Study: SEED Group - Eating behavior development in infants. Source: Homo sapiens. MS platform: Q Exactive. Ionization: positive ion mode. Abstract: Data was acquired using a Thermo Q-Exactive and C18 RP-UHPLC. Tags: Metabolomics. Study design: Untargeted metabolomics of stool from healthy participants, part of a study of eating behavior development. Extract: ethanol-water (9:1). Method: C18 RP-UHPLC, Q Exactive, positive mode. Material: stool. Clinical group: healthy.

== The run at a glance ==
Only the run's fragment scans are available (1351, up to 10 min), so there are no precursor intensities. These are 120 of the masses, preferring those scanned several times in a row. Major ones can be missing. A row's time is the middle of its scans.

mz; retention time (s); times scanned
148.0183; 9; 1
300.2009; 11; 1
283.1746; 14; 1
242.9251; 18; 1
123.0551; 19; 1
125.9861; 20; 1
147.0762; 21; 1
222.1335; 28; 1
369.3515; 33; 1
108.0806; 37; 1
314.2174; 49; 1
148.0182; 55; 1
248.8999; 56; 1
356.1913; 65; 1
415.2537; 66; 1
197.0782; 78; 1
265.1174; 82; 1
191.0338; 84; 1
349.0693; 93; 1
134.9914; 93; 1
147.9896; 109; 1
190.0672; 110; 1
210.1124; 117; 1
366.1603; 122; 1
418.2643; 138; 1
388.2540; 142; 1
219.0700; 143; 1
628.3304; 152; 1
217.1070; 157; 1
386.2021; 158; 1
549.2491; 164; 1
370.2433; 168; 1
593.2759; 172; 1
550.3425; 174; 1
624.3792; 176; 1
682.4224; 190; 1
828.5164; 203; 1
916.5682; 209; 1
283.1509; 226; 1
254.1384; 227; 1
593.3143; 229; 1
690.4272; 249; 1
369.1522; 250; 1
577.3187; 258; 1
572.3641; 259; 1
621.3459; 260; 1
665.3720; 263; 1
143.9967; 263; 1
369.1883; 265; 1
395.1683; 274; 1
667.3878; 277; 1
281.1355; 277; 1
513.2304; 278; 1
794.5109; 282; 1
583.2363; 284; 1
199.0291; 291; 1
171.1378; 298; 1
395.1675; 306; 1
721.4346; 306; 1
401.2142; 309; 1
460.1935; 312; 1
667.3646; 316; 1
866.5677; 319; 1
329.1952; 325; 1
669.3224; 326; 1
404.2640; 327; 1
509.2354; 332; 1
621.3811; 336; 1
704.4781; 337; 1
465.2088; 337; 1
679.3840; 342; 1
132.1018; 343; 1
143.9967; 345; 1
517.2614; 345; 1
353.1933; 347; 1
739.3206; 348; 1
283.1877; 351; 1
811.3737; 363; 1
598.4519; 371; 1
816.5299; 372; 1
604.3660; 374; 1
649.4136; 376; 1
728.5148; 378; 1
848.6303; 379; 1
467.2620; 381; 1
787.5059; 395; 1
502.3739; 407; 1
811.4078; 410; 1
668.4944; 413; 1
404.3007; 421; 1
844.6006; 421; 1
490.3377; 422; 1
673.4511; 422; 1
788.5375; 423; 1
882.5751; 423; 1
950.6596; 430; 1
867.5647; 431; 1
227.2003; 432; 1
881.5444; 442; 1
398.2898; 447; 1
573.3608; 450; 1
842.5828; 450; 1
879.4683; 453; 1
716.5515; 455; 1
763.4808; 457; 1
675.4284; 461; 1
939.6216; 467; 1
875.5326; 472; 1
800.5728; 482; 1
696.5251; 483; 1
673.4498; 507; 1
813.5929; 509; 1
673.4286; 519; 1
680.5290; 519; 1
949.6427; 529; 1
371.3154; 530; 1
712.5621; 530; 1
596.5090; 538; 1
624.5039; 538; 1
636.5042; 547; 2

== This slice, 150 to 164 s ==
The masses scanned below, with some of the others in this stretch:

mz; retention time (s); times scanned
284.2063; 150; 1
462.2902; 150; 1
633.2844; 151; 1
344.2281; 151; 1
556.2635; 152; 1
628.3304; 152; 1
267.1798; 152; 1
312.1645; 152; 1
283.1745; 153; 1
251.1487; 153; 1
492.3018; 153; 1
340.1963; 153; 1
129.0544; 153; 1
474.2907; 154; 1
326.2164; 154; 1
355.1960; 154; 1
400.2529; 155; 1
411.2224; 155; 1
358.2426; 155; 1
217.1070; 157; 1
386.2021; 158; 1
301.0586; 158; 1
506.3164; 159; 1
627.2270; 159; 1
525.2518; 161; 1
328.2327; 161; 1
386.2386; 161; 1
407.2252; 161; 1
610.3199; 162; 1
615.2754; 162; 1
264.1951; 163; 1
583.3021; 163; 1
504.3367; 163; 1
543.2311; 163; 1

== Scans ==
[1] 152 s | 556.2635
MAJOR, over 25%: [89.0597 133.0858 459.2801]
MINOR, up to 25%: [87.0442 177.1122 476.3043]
Tentatively O=S(=O)(O)OCCOCCOCCOCCOCCOCCOCCOCCOCCOCCO (C20H42O14S, [M+NH4]+). (p = 0.65).
Chance of each structure for C20H42O14S [M+NH4]+:
  0.65 O=S(=O)(O)OCCOCCOCCOCCOCCOCCOCCOCCOCCOCCO
  0.35 other
Peak assignments:
  87.0442 C4H7O2+
  89.0597 C4H9O2+
  459.2801 C20H43O11+ (loss of H3NO3S)

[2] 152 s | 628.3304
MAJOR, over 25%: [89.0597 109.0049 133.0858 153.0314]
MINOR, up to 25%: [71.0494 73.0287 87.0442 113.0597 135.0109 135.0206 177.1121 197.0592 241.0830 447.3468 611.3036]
Likely formula C27H45N7O10 ([M+H]+, ion C27H46N7O10+). (p = 0.85). Likely class: Carboxylic acids and derivatives. This scan alone may not settle the call.
Peak assignments:
  71.0494 C4H7O+
  73.0287 C3H5O2+
  87.0442 C4H7O2+
  89.0597 C4H9O2+
  113.0597 C6H9O2+
  197.0592 C13H9O2+
  611.3036 C27H43N6O10+ (loss of NH3)

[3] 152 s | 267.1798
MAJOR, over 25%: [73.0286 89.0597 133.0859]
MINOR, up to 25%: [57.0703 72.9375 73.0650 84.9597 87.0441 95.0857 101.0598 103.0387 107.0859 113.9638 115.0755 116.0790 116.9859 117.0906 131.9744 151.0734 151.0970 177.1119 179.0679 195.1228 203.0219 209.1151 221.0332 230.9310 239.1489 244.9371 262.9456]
Tentatively 3,6,9,12,15-Pentaoxaheptadecan-1-ol, CCOCCOCCOCCOCCOCCO (C12H26O6, [M+H]+). (p = 0.59).
Chance of each structure for C12H26O6 [M+H]+:
  0.59 3,6,9,12,15-Pentaoxaheptadecan-1-ol, CCOCCOCCOCCOCCOCCO
  0.41 other
Peak assignments:
  73.0286 C3H5O2+
  73.0650 C4H9O+ (loss of C8H18O5)
  87.0441 C4H7O2+
  89.0597 C4H9O2+ (loss of C8H18O4)
  101.0598 C5H9O2+
  115.0755 C6H11O2+
  117.0906 C6H13O2+ (loss of C6H14O4)
  239.1489 C10H23O6+ (loss of C2H4)

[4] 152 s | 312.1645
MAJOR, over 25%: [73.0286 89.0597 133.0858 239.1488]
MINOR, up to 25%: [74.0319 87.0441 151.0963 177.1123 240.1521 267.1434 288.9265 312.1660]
Likely formula C12H22O8 ([M+NH4]+, ion C12H26NO8+). (p = 0.74).
Chance of each structure for C12H22O8 [M+NH4]+:
  0.18 O=COCCOCCOCCOCCOCCOC=O (in silico)
  0.82 other
Peak assignments:
  73.0286 C3H5O2+
  89.0597 C4H9O2+
  239.1488 C10H23O6+ (loss of C2H3NO2)
  267.1434 C11H23O7+ (loss of CH3NO)
  312.1660 precursor

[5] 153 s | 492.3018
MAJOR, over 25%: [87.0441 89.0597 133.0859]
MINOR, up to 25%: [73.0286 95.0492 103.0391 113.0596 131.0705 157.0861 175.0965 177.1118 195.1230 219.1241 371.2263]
Tentatively OCCOCCOCCOCCOCCOOCCOCCOCCOCCOCCO or a related isomer (C20H42O12, [M+NH4]+). (p = 0.52).
Chance of each structure for C20H42O12 [M+NH4]+:
  0.20 OCCOCCOCCOCCOCCOOCCOCCOCCOCCOCCO
  0.80 other
Peak assignments:
  87.0441 C4H7O2+
  89.0597 C4H9O2+
  113.0596 C6H9O2+
  131.0705 C6H11O3+
  175.0965 C8H15O4+

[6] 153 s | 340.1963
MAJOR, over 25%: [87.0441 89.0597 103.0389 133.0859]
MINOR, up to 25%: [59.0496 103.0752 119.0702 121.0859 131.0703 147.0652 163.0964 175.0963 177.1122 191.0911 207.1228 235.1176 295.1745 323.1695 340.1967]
Tentatively 1,4,7,10,13,16,19-heptaoxacyclohenicosan-2-one, O=C1COCCOCCOCCOCCOCCOCCO1 (C14H26O8, [M+NH4]+). (p = 0.64).
Chance of each structure for C14H26O8 [M+NH4]+:
  0.64 1,4,7,10,13,16,19-heptaoxacyclohenicosan-2-one, O=C1COCCOCCOCCOCCOCCOCCO1
  0.36 other
Peak assignments:
  59.0496 C3H7O+
  87.0441 C4H7O2+
  89.0597 C4H9O2+
  103.0389 C4H7O3+
  103.0752 C5H11O2+
  121.0859 C5H13O3+
  131.0703 C6H11O3+
  147.0652 C6H11O4+ (loss of C8H19NO4)
  175.0963 C8H15O4+ (loss of C6H15NO4)
  191.0911 C8H15O5+ (loss of C6H15NO3)
  207.1228 C9H19O5+ (loss of C5H11NO3)
  235.1176 C10H19O6+ (loss of C4H11NO2)
  323.1695 C14H27O8+ (loss of NH3)
  340.1967 precursor

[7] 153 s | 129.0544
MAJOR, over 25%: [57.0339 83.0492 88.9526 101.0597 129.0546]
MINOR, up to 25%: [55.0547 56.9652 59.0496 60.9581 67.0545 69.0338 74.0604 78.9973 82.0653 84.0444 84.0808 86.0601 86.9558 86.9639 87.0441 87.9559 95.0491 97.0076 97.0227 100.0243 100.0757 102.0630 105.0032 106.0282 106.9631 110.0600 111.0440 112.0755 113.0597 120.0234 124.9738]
Mass differences fit H2O to 111.0440, CO to 101.0597, CH2O2 to 83.0492, C2H2O3 to 55.0547. Low-mass fragments fit 111.0440 C6H7O2+, 101.0597 C5H9O2+, 87.0441 C4H7O2+, 83.0492 C5H7O+, 57.0339 C3H5O+, 55.0547 C4H7+.

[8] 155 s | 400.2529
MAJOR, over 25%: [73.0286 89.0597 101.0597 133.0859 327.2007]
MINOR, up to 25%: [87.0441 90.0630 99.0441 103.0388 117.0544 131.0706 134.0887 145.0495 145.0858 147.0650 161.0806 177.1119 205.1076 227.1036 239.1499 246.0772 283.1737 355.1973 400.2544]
Ion formula probably C17H38NO9+. (p = 0.62).
Chance of each structure for C17H34O9 [M+NH4]+:
  0.46 CCOC(=O)CCOCCOCCOCCOCCOCCOCCO
  0.54 other
Peak assignments:
  73.0286 C3H5O2+
  87.0441 C4H7O2+
  89.0597 C4H9O2+
  99.0441 C5H7O2+
  101.0597 C5H9O2+
  103.0388 C4H7O3+
  131.0706 C6H11O3+
  145.0495 C6H9O4+
  145.0858 C7H13O3+
  327.2007 C14H31O8+ (loss of C3H7NO)
  355.1973 C15H31O9+ (loss of C2H7N)
  400.2544 precursor

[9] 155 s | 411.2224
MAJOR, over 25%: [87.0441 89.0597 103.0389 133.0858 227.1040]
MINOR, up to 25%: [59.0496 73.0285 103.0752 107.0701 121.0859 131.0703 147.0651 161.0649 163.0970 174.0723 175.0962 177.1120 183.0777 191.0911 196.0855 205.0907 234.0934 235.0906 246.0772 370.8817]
Likely formula C18H34O10 ([M+H]+, ion C18H35O10+). (p = 0.87).
Chance of each structure for C18H34O10 [M+H]+:
  0.15 O=C1COCCOCCOCCOCCOCCOCCOCCOCCO1 (in silico)
  0.85 other
Peak assignments:
  59.0496 C3H7O+
  73.0285 C3H5O2+
  87.0441 C4H7O2+
  89.0597 C4H9O2+
  103.0389 C4H7O3+
  103.0752 C5H11O2+
  131.0703 C6H11O3+
  147.0651 C6H11O4+
  175.0962 C8H15O4+

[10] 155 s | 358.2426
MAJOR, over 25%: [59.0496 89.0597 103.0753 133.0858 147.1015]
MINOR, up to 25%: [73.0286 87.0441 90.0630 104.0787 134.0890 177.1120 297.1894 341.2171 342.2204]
[M+NH4]+ of C15H32O8, probably COCCOCCOCCOCCOCCOCCOCCO. (p = 0.75).
Chance of each structure for C15H32O8 [M+NH4]+:
  0.75 COCCOCCOCCOCCOCCOCCOCCO
  0.25 other
Peak assignments:
  59.0496 C3H7O+
  73.0286 C3H5O2+
  89.0597 C4H9O2+
  103.0753 C5H11O2+ (piece *CCOCCOC)
  147.1015 C7H15O3+ (piece *CCOCCOCCOC)
  341.2171 C15H33O8+ (loss of NH3)

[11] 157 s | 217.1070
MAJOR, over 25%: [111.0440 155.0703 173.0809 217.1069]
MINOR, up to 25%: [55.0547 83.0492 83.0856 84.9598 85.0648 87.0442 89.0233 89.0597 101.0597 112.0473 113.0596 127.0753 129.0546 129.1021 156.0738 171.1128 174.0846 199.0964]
Tentatively Lactone G (AA-DEG), O=C1CCCCC(=O)OCCOCCO1 (C10H16O5, [M+H]+). (p = 0.63).
Chance of each structure for C10H16O5 [M+H]+:
  0.63 Lactone G (AA-DEG), O=C1CCCCC(=O)OCCOCCO1
  0.37 other
Peak assignments:
  55.0547 C4H7+ (loss of C6H10O5)
  83.0492 C5H7O+ (loss of C5H10O4)
  89.0597 C4H9O2+ (loss of C6H8O3)
  101.0597 C5H9O2+ (loss of C5H8O3)
  111.0440 C6H7O2+ (loss of C4H10O3)
  127.0753 C7H11O2+ (loss of C3H6O3)
  129.0546 C6H9O3+ (loss of C4H8O2)
  155.0703 C8H11O3+ (loss of C2H6O2)
  173.0809 C8H13O4+ (loss of C2H4O)
  199.0964 C10H15O4+ (loss of H2O)
  217.1069 precursor

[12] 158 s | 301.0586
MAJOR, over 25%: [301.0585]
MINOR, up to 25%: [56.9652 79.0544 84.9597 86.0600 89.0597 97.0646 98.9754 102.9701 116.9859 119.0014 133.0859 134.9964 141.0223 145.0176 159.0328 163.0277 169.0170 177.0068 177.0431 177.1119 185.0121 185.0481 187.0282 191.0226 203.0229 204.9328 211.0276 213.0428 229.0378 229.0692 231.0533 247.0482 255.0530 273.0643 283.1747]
Likely metal adduct ion. This scan alone may not settle the call. (p = 0.78)

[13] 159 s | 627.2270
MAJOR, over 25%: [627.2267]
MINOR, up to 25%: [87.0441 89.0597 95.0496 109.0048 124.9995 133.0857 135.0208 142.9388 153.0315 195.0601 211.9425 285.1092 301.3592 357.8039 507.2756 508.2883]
Low-mass fragments fit 95.0496 C6H7O+, 89.0597 C4H9O2+, 87.0441 C4H7O2+. Commonly read as 89.0597 (polyethylene glycol unit), though other structures fit.

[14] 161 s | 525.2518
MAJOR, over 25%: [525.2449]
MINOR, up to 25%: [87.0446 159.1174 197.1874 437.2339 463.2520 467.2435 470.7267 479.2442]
Low-mass fragments fit 159.1174 C12H15+, 87.0446 C4H7O2+.

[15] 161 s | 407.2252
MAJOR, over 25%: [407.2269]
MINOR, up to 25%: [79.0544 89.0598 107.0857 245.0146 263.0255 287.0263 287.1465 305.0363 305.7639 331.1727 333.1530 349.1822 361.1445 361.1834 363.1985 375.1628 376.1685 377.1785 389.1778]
Ion formula probably C17H36NaO9+.

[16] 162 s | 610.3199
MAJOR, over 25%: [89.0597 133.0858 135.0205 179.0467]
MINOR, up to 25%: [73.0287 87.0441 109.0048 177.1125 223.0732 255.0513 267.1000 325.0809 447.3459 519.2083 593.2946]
Mass differences fit NH3 to 593.2946. Low-mass fragments fit 89.0597 C4H9O2+, 87.0441 C4H7O2+. Commonly read as 89.0597 (polyethylene glycol unit), though other structures fit. Candidate ion formulas, none certain: C29H49NNaO11+ 0.17; C24H53NO14P+ 0.10.

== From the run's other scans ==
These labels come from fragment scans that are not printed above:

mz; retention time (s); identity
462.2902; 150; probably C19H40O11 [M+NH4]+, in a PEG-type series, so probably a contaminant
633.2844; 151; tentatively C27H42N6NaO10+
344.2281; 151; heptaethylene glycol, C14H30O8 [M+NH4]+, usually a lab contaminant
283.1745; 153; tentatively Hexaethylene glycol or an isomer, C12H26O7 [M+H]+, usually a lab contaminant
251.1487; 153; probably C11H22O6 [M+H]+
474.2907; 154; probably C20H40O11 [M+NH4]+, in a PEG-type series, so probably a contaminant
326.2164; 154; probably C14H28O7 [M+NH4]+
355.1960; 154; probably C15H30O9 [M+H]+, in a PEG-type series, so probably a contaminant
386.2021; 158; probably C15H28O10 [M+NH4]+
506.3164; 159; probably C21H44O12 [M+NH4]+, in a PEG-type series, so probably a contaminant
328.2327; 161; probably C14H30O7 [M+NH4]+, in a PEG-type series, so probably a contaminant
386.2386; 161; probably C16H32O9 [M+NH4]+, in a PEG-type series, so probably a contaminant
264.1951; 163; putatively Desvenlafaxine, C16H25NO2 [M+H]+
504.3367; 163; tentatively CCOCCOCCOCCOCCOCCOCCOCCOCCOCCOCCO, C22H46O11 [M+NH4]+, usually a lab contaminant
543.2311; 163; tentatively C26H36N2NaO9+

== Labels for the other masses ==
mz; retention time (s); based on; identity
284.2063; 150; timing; probably [M+NH4]+ of the molecule that gives 267.1798 (tentatively 3,6,9,12,15-Pentaoxaheptadecan-1-ol), usually a lab contaminant
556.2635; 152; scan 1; tentatively O=S(=O)(O)OCCOCCOCCOCCOCCOCCOCCOCCOCCOCCO, C20H42O14S [M+NH4]+, usually a lab contaminant
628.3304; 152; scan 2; probably C27H45N7O10 [M+H]+
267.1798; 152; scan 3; tentatively 3,6,9,12,15-Pentaoxaheptadecan-1-ol, C12H26O6 [M+H]+, usually a lab contaminant
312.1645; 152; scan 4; probably C12H22O8 [M+NH4]+
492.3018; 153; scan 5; tentatively OCCOCCOCCOCCOCCOOCCOCCOCCOCCOCCO or an isomer, C20H42O12 [M+NH4]+, usually a lab contaminant
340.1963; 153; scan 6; tentatively 1,4,7,10,13,16,19-heptaoxacyclohenicosan-2-one, C14H26O8 [M+NH4]+, usually a lab contaminant
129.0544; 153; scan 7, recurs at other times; not assigned (perhaps background, or a peak's tail)
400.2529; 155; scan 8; tentatively C17H38NO9+
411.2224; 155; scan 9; probably C18H34O10 [M+H]+
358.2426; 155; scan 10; likely COCCOCCOCCOCCOCCOCCOCCO, C15H32O8 [M+NH4]+, usually a lab contaminant
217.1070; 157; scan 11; tentatively Lactone G (AA-DEG), C10H16O5 [M+H]+, usually a lab contaminant
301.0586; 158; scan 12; probably a metal adduct ion
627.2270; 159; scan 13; not assigned
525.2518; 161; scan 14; not assigned
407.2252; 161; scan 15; tentatively C17H36NaO9+
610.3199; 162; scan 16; not assigned
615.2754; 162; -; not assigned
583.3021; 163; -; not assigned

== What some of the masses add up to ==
- At 152 s, 2 masses probably come from one molecule, tentatively 3,6,9,12,15-Pentaoxaheptadecan-1-ol (C12H26O6), usually a lab contaminant: 267.1798 [M+H]+ and 284.2063 [M+NH4]+.